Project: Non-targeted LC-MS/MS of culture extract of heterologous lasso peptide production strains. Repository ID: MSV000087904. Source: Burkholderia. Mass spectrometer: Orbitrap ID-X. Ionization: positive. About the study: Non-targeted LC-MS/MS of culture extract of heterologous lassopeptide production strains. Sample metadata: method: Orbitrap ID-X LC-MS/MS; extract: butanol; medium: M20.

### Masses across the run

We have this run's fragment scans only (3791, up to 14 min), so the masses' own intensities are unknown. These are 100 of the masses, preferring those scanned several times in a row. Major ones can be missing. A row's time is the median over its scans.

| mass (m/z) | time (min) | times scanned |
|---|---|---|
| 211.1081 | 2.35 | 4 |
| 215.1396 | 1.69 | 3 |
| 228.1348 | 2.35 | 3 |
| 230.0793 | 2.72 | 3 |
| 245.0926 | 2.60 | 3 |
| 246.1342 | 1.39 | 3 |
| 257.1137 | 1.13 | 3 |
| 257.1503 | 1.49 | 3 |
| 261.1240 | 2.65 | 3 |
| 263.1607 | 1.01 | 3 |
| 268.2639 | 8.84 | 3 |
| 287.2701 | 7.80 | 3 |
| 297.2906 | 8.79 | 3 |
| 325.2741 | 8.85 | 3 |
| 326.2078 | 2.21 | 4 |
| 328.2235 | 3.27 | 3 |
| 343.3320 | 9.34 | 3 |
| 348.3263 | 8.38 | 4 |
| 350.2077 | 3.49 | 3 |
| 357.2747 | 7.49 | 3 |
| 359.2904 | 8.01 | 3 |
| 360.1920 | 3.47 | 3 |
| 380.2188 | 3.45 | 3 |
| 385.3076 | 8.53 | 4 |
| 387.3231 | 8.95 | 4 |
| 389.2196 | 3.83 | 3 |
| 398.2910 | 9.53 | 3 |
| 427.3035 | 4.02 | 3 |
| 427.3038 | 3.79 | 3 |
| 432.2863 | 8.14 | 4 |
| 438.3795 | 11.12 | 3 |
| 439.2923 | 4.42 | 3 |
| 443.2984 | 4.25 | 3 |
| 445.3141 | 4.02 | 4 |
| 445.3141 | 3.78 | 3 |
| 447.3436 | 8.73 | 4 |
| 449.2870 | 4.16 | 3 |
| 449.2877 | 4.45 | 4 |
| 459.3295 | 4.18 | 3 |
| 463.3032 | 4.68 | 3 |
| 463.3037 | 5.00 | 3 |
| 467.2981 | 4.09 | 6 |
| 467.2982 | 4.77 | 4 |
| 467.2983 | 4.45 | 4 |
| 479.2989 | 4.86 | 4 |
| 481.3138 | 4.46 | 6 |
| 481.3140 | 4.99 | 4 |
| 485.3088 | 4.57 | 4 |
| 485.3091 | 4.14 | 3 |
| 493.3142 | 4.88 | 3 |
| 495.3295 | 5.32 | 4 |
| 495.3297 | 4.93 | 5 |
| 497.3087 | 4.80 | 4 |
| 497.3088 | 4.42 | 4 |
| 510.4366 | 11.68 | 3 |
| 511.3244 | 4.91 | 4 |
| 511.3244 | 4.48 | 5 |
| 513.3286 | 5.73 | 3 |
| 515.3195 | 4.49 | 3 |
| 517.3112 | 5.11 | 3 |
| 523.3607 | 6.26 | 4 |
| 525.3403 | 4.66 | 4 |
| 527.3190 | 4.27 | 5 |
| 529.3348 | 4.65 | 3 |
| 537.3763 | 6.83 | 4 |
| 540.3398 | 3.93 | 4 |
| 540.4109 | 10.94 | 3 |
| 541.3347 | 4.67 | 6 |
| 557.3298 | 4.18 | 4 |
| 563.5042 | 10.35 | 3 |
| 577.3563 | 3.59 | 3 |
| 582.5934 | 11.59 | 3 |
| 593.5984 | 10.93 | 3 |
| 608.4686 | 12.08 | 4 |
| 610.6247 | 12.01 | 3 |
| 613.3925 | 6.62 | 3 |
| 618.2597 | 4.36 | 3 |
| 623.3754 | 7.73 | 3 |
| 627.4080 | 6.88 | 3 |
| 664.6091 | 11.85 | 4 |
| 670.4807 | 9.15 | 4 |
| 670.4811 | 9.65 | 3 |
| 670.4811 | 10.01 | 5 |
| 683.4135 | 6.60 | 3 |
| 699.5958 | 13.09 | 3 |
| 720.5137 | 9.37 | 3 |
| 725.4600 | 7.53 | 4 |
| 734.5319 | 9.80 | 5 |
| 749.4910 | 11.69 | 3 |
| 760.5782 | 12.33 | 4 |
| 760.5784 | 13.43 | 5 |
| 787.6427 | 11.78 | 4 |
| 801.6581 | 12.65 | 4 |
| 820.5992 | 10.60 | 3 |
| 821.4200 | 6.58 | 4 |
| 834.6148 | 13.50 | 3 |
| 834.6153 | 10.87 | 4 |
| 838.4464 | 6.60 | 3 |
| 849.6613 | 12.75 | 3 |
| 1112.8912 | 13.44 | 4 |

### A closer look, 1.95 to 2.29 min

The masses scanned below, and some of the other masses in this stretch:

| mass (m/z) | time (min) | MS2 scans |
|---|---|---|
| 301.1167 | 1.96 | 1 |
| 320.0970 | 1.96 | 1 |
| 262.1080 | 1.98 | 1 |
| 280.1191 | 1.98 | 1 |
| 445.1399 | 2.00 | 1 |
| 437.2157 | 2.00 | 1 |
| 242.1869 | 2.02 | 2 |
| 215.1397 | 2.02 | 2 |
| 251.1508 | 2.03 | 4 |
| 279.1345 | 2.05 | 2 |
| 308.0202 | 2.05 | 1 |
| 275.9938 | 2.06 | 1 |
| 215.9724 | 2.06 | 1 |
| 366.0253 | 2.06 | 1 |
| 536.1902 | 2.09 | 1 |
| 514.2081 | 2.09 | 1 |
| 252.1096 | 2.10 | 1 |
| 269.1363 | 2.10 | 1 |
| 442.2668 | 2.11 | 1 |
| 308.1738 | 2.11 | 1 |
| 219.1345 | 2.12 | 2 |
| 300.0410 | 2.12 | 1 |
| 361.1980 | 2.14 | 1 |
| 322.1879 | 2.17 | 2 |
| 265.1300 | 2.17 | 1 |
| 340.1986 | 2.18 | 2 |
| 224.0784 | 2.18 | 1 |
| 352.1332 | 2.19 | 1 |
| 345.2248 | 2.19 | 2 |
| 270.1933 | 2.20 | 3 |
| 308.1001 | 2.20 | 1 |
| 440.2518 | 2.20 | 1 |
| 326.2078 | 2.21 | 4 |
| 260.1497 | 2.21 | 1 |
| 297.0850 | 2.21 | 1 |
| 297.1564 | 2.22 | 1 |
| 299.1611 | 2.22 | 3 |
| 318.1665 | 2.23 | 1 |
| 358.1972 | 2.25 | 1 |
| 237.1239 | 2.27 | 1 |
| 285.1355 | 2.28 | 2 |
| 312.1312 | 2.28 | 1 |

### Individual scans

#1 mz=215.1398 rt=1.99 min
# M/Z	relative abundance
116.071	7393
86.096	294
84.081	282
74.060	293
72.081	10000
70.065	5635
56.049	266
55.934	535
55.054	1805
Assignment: Valylproline, C10H18N2O3, [M+H]+, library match (level 2). SMILES CC(C)C(N)C(=O)N1CCCC1C(=O)O.
Peak assignments:
- 116.071 = C5H10NO2+ (*N1CCCC1C(=O)O)
- 86.096 = C5H12N+ (C5H7NO3 lost)
- 84.081 = C5H10N+ (C5H9NO3 lost)
- 74.060 = C3H8NO+ (C7H11NO2 lost)
- 72.081 = C4H10N+ valine immonium
- 70.065 = C4H8N+ pyrrolinium (proline/pyrrolidine immonium)
- 55.054 = C4H7+ (C6H12N2O3 lost)

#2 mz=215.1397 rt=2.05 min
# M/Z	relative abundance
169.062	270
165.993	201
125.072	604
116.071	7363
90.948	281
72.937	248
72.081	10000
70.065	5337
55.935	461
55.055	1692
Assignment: Valylproline, C10H18N2O3, [M+H]+, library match (level 2). SMILES C1CCN(C(=O)C(N)C(C)C)C1C(=O)O. Class: Organic acids and derivatives > Carboxylic acids and derivatives.
Peak assignments:
- 125.072 = C6H9N2O+ (C4H10O2 lost)
- 116.071 = C5H10NO2+ (*N1CCCC1C(=O)O)
- 72.081 = C4H10N+ valine immonium
- 70.065 = C4H8N+ pyrrolinium (proline/pyrrolidine immonium)
- 55.055 = C4H7+ (C6H12N2O3 lost)

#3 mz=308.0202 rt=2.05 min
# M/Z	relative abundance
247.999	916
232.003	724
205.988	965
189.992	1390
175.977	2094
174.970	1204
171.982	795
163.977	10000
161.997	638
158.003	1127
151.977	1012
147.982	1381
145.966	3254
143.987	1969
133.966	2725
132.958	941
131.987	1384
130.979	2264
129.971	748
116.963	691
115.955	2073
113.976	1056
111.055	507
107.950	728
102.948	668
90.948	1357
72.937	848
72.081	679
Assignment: Reads as inorganic or metal-containing ion.

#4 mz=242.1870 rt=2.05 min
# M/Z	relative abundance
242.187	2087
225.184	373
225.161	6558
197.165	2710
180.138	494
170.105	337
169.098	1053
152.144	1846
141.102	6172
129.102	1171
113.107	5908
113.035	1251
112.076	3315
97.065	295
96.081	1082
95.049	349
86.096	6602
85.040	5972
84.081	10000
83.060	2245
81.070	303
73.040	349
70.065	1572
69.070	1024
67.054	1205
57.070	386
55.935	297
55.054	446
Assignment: Likely formula C12H23N3O2 ([M+H]+, ion C12H24N3O2+).
Peak assignments:
- 242.187 = C12H24N3O2+ precursor
- 225.161 = C12H21N2O2+ (NH3 lost)
- 197.165 = C11H21N2O+ (CH3NO lost)
- 180.138 = C11H18NO+ (CH6N2O lost)
- 169.098 = C8H13N2O2+ (C4H11N lost)
- 152.144 = C10H18N+ (C2H6N2O2 lost)
- 141.102 = C7H13N2O+ (C5H11NO lost)
- 129.102 = C6H13N2O+ (C6H11NO lost)
- 113.107 = C6H13N2+ (C6H11NO2 lost)
- 113.035 = C4H5N2O2+ (C8H19N lost)
- 112.076 = C6H10NO+ (C6H14N2O lost)
- 96.081 = C6H10N+ (C6H14N2O2 lost)
- 86.096 = C5H12N+ (C7H12N2O2 lost)
- 85.040 = C3H5N2O+ (C9H19NO lost)
- 84.081 = C5H10N+ (C7H14N2O2 lost)
- 83.060 = C4H7N2+ (C8H17NO2 lost)
- 70.065 = C4H8N+ (C8H16N2O2 lost)
- 69.070 = C5H9+ (C7H15N3O2 lost)
- 67.054 = C5H7+ (C7H17N3O2 lost)
- 55.054 = C4H7+ (C8H17N3O2 lost)
Candidates for C12H23N3O2 [M+H]+, with the chance of each:
- 3-(4-aminobutyl)-6-(2-methylpropyl)piperazine-2,5-dione, CC(C)CC1NC(=O)C(CCCCN)NC1=O 0.34
- 3-(4-aminobutyl)-6-[(2S)-butan-2-yl]piperazine-2,5-dione, CCC(C)C1NC(=O)C(CCCCN)NC1=O (in silico) 0.12
- something else 0.54

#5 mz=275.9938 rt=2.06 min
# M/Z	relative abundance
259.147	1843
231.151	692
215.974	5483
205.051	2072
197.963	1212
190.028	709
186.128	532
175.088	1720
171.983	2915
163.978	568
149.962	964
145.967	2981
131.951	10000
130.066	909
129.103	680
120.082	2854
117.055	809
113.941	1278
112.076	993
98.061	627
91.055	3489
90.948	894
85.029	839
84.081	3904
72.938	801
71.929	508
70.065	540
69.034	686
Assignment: Reads as iron adduct ion (FeC9H11NO4Na+).

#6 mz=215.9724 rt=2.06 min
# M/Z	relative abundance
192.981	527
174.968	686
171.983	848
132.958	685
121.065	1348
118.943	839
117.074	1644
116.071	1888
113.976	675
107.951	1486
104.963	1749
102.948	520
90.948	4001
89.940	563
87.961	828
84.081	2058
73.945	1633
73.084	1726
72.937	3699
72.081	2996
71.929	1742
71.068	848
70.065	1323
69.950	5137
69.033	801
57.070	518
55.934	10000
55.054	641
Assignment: Reads as inorganic or metal-containing ion.

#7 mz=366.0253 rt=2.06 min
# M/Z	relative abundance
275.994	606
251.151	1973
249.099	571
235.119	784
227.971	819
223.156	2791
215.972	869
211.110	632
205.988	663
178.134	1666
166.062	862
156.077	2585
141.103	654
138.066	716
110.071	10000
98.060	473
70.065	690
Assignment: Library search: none. No formula scored well. Small ions: 156.077 C6H10N3O2+, 141.103 C7H13N2O+, 138.066 C6H8N3O+, 110.071 C5H8N3+, 70.065 C4H8N+.

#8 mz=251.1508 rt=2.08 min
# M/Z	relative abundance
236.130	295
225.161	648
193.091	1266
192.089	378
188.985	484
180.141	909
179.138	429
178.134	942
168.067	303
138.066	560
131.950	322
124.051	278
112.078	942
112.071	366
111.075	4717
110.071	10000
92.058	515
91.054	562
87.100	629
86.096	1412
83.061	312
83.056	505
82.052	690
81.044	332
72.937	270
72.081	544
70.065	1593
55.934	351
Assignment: Best ion formula, uncertain: C12H19N4O2+. Class: Carboxylic acids and derivatives.
Peak assignments:
- 178.134 = C10H16N3+ (C2H3NO2 lost)
- 138.066 = C6H8N3O+ (C6H11NO lost)
- 110.071 = C5H8N3+ (C7H11NO2 lost)
- 91.054 = C7H7+ (C5H12N4O2 lost)
- 86.096 = C5H12N+ (C7H7N3O2 lost)
- 72.081 = C4H10N+ (C8H9N3O2 lost)
- 70.065 = C4H8N+ (C8H11N3O2 lost)

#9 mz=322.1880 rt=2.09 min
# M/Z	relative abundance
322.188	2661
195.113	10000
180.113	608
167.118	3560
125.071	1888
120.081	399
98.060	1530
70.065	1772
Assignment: Likely formula C15H23N5O3 ([M+H]+, ion C15H24N5O3+).
Peak assignments:
- 322.188 = C15H24N5O3+ precursor
- 195.113 = C10H15N2O2+ (C5H9N3O lost)
- 180.113 = C9H14N3O+ (C6H10N2O2 lost)
- 167.118 = C9H15N2O+ (C6H9N3O2 lost)
- 125.071 = C6H9N2O+ (C9H15N3O2 lost)
- 98.060 = C5H8NO+
- 70.065 = C4H8N+

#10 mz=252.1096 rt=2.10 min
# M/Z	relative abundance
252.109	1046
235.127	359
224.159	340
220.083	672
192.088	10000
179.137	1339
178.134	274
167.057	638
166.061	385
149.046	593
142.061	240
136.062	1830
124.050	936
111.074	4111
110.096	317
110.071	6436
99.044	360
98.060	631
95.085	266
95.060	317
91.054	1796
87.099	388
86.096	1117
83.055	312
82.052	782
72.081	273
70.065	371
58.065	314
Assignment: Likely formula C10H13N5O3 ([M+H]+, ion C10H14N5O3+).
Peak assignments:
- 252.109 = C10H14N5O3+ precursor
- 220.083 = C9H10N5O2+ (CH4O lost)
- 192.088 = C8H10N5O+ (C2H4O2 lost)
- 167.057 = C6H7N4O2+ (C4H7NO lost)
- 149.046 = C6H5N4O+ (C4H9NO2 lost)
- 136.062 = C5H6N5+ (C5H8O3 lost)
- 124.050 = C5H6N3O+ (C5H8N2O2 lost)
- 110.071 = C5H8N3+ (C5H6N2O3 lost)
- 98.060 = C5H8NO+ (C5H6N4O2 lost)
- 91.054 = C7H7+ (C3H7N5O3 lost)

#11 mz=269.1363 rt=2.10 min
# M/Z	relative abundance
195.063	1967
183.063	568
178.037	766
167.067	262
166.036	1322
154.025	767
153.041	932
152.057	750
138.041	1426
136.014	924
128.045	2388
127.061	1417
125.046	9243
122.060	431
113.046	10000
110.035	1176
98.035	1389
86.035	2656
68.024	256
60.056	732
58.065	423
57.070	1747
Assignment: Best ion formula, uncertain: C10H17N6O3+. This ion alone may not settle the call.
Peak assignments:
- 195.063 = C6H7N6O2+ (C4H10O lost)
- 166.036 = C5H4N5O2+ (C5H13NO lost)
- 154.025 = C5H4N3O3+ (C5H13N3 lost)
- 153.041 = C5H5N4O2+ (C5H12N2O lost)
- 152.057 = C5H6N5O+ (C5H11NO2 lost)
- 128.045 = C4H6N3O2+ (C6H11N3O lost)
- 127.061 = C4H7N4O+ (C6H10N2O2 lost)
- 125.046 = C4H5N4O+ (C6H12N2O2 lost)
- 122.060 = C7H8NO+ (C3H9N5O2 lost)
- 110.035 = C4H4N3O+ (C6H13N3O2 lost)
- 98.035 = C3H4N3O+ (C7H13N3O2 lost)
- 58.065 = C3H8N+
- 57.070 = C4H9+

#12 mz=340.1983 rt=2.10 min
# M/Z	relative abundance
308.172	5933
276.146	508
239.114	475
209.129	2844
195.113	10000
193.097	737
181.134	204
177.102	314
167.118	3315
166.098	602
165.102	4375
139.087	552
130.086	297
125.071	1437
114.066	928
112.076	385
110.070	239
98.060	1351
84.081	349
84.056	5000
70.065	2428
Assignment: Likely formula C15H25N5O4 ([M+H]+, ion C15H26N5O4+).
Peak assignments:
- 308.172 = C14H22N5O3+ (CH4O lost)
- 276.146 = C13H18N5O2+
- 239.114 = C10H15N4O3+ (C5H11NO lost)
- 209.129 = C11H17N2O2+ (C4H9N3O2 lost)
- 195.113 = C10H15N2O2+ (C5H11N3O2 lost)
- 193.097 = C10H13N2O2+ (C5H13N3O2 lost)
- 167.118 = C9H15N2O+ (C6H11N3O3 lost)
- 166.098 = C8H12N3O+ (C7H14N2O3 lost)
- 165.102 = C9H13N2O+ (C6H13N3O3 lost)
- 139.087 = C7H11N2O+
- 125.071 = C6H9N2O+
- 114.066 = C4H8N3O+
- 98.060 = C5H8NO+
- 84.056 = C3H6N3+
- 70.065 = C4H8N+

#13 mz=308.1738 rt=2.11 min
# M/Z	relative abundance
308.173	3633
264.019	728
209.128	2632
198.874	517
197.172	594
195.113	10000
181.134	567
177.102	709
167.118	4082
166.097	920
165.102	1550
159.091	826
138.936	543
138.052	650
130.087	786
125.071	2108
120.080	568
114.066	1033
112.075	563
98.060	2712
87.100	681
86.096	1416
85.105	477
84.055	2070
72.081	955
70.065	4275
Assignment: Likely formula C14H21N5O3 ([M+H]+, ion C14H22N5O3+).
Peak assignments:
- 308.173 = C14H22N5O3+ precursor
- 209.128 = C11H17N2O2+ (C3H5N3O lost)
- 195.113 = C10H15N2O2+ (C4H7N3O lost)
- 181.134 = C10H17N2O+ (C4H5N3O2 lost)
- 177.102 = C10H13N2O+ (C4H9N3O2 lost)
- 167.118 = C9H15N2O+ (C5H7N3O2 lost)
- 166.097 = C8H12N3O+ (C6H10N2O2 lost)
- 165.102 = C9H13N2O+ (C5H9N3O2 lost)
- 159.091 = C10H11N2+ (C4H11N3O3 lost)
- 130.087 = C6H12NO2+ (C8H10N4O lost)
- 125.071 = C6H9N2O+ (C8H13N3O2 lost)
- 120.080 = C8H10N+ (C6H12N4O3 lost)
- 114.066 = C4H8N3O+ (C10H14N2O2 lost)
- 112.075 = C6H10NO+ (C8H12N4O2 lost)
- 98.060 = C5H8NO+
- 86.096 = C5H12N+
- 84.055 = C3H6N3+
- 72.081 = C4H10N+
- 70.065 = C4H8N+

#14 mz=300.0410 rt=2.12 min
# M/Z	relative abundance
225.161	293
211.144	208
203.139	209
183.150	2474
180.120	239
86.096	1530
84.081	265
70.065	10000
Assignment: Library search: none. No formula scored well. Small ions: 86.096 C5H12N+, 70.065 C4H8N+.

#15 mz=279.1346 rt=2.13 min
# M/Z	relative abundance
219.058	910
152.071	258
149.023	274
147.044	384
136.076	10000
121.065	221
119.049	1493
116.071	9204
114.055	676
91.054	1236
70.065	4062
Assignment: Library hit: tyrosyl-proline; C14H18N2O4; [M+H]+; NC(Cc1ccc(O)cc1)C(=O)N1CCCC1C(=O)O.
Peak assignments:
- 147.044 = C9H7O2+ (C5H12N2O2 lost)
- 136.076 = C8H10NO+ tyrosine immonium
- 121.065 = C8H9O+ (C6H10N2O3 lost)
- 119.049 = C8H7O+ (C6H12N2O3 lost)
- 116.071 = C5H10NO2+ (*N1CCCC1C(=O)O)
- 114.055 = C5H8NO2+ (*N1CCCC1C(=O)O)
- 91.054 = C7H7+ benzyl/tropylium
- 70.065 = C4H8N+ pyrrolinium (proline/pyrrolidine immonium)

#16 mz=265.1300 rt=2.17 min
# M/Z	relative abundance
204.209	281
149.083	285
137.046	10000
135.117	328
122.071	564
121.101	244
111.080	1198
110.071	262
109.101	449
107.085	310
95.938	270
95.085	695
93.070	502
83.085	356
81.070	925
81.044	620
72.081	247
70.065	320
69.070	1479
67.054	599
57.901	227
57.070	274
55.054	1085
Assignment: Likely formula C12H16N4O3 ([M+H]+, ion C12H17N4O3+).
Peak assignments:
- 137.046 = C5H5N4O+ (C7H12O2 lost)
- 122.071 = C6H8N3+ (C6H9NO3 lost)
- 111.080 = C7H11O+ (C5H6N4O2 lost)
- 109.101 = C8H13+ (C4H4N4O3 lost)
- 95.085 = C7H11+ (C5H6N4O3 lost)
- 93.070 = C7H9+ (C5H8N4O3 lost)
- 81.070 = C6H9+ (C6H8N4O3 lost)
- 81.044 = C4H5N2+ (C8H12N2O3 lost)
- 69.070 = C5H9+ (C7H8N4O3 lost)
- 67.054 = C5H7+ (C7H10N4O3 lost)
- 55.054 = C4H7+

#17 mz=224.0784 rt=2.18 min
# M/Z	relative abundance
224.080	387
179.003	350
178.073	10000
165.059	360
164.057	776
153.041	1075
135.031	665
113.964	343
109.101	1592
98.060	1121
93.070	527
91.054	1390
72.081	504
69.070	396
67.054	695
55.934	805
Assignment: Likely formula C8H9N5O3 ([M+H]+, ion C8H10N5O3+).
Peak assignments:
- 224.080 = C8H10N5O3+ precursor
- 178.073 = C7H8N5O+ (CH2O2 lost)
- 164.057 = C6H6N5O+ (C2H4O2 lost)
- 153.041 = C5H5N4O2+ (C3H5NO lost)
- 135.031 = C5H3N4O+ (C3H7NO2 lost)
- 98.060 = C5H8NO+ (C3H2N4O2 lost)
- 67.054 = C5H7+ (C3H3N5O3 lost)
Candidates for C8H9N5O3 [M+H]+, with the chance of each:
- 2-[(6-oxo-1,7-dihydropurin-2-yl)amino]propanoic acid, CC(Nc1nc2nc[nH]c2c(=O)[nH]1)C(=O)O 0.15
- N2-Carboxyethyl-guanine, O=C(O)CCNc1nc2nc[nH]c2c(=O)[nH]1 0.12
- something else 0.73

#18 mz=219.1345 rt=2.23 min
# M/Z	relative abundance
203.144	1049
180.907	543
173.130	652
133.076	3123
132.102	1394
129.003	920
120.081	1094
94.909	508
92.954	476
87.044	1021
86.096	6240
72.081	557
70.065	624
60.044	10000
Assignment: Likely formula C9H18N2O4 ([M+H]+, ion C9H19N2O4+). Class: Carboxylic acids and derivatives.
Peak assignments:
- 133.076 = C8H9N2+
- 132.102 = C6H14NO2+ (C3H5NO2 lost)
- 120.081 = C8H10N+
- 87.044 = C4H7O2+ (C5H12N2O2 lost)
- 86.096 = C5H12N+ (C4H7NO4 lost)
- 72.081 = C4H10N+ (C5H9NO4 lost)
- 70.065 = C4H8N+ (C5H11NO4 lost)
- 60.044 = C2H6NO+ (C7H13NO3 lost)

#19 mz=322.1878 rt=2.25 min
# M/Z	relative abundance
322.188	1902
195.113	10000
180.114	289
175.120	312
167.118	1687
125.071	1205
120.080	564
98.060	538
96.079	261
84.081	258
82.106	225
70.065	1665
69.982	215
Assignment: Comes out with scan 12, and together they fit one molecule, C15H25N5O4, as [M+H]+ there and [M+H-H2O]+ here. So this ion is probably C15H24N5O3+.
Peak assignments:
- 322.188 = C15H24N5O3+ precursor
- 195.113 = C10H15N2O2+ (C5H9N3O lost)
- 167.118 = C9H15N2O+ (C6H9N3O2 lost)
- 125.071 = C6H9N2O+ (C9H15N3O2 lost)
- 120.080 = C8H10N+
- 98.060 = C5H8NO+
- 70.065 = C4H8N+

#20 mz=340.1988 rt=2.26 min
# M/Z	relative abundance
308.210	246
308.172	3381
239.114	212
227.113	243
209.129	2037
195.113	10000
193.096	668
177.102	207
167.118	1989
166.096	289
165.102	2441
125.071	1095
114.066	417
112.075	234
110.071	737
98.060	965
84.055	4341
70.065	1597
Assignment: Likely formula C15H25N5O4 ([M+H]+, ion C15H26N5O4+).
Peak assignments:
- 308.172 = C14H22N5O3+ (CH4O lost)
- 209.129 = C11H17N2O2+ (C4H9N3O2 lost)
- 195.113 = C10H15N2O2+ (C5H11N3O2 lost)
- 193.096 = C10H13N2O2+ (C5H13N3O2 lost)
- 167.118 = C9H15N2O+ (C6H11N3O3 lost)
- 165.102 = C9H13N2O+ (C6H13N3O3 lost)
- 125.071 = C6H9N2O+
- 114.066 = C4H8N3O+
- 110.071 = C5H8N3+
- 98.060 = C5H8NO+
- 84.055 = C3H6N3+
- 70.065 = C4H8N+

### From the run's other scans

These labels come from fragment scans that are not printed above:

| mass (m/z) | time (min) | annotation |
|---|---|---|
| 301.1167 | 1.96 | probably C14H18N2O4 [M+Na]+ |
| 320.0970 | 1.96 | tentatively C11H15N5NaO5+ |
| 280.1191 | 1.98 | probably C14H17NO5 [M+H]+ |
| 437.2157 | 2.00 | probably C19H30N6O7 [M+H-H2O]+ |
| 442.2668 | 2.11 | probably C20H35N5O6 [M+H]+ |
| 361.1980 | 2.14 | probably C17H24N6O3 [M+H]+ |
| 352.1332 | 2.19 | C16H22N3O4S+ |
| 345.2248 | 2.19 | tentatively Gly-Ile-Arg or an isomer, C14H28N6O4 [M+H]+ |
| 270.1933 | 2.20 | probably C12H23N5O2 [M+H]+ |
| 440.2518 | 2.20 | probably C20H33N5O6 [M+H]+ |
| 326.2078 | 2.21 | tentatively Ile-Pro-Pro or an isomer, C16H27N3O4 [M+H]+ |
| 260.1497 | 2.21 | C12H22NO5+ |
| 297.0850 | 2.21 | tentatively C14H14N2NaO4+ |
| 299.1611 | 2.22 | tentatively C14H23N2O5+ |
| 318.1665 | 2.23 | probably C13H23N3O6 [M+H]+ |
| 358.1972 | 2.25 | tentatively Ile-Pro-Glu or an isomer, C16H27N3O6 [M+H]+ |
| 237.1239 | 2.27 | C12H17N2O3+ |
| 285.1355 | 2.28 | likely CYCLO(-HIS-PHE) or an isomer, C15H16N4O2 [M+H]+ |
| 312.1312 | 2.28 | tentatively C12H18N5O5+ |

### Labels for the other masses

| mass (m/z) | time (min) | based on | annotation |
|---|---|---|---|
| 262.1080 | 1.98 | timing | probably [M+H-H2O]+ of the molecule that gives 280.1191 (C14H17NO5) |
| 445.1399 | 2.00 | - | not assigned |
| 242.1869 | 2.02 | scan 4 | probably C12H23N3O2 [M+H]+ |
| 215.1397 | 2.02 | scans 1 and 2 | putatively Valylproline, C10H18N2O3 [M+H]+ |
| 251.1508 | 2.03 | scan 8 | tentatively C12H19N4O2+ |
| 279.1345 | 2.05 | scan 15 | putatively tyrosyl-proline, C14H18N2O4 [M+H]+ |
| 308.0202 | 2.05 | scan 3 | probably an inorganic or metal-containing ion |
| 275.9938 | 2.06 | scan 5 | probably an iron adduct ion |
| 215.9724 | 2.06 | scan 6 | probably an inorganic or metal-containing ion |
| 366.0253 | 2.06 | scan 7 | not assigned |
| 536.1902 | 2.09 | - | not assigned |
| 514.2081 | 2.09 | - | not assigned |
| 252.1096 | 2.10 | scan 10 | probably C10H13N5O3 [M+H]+ |
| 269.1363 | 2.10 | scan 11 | tentatively C10H17N6O3+ |
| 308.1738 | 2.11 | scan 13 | probably C14H21N5O3 [M+H]+ |
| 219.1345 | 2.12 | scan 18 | probably C9H18N2O4 [M+H]+ |
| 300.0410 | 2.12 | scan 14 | not assigned |
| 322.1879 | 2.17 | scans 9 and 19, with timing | probably [M+H-H2O]+ of the molecule that gives 340.1986 (C15H25N5O4) |
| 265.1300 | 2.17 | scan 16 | probably C12H16N4O3 [M+H]+ |
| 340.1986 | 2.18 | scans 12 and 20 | probably C15H25N5O4 [M+H]+ |
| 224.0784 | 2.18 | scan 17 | probably C8H9N5O3 [M+H]+ |
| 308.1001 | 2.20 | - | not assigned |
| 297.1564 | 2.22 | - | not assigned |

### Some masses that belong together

- At 1.98 min, 2 masses probably come from one molecule, C14H17NO5: 280.1191 [M+H]+ and 262.1080 [M+H-H2O]+.
- At 2.18 min, 2 masses probably come from one molecule, C15H25N5O4: 340.1986 [M+H]+ and 322.1879 [M+H-H2O]+.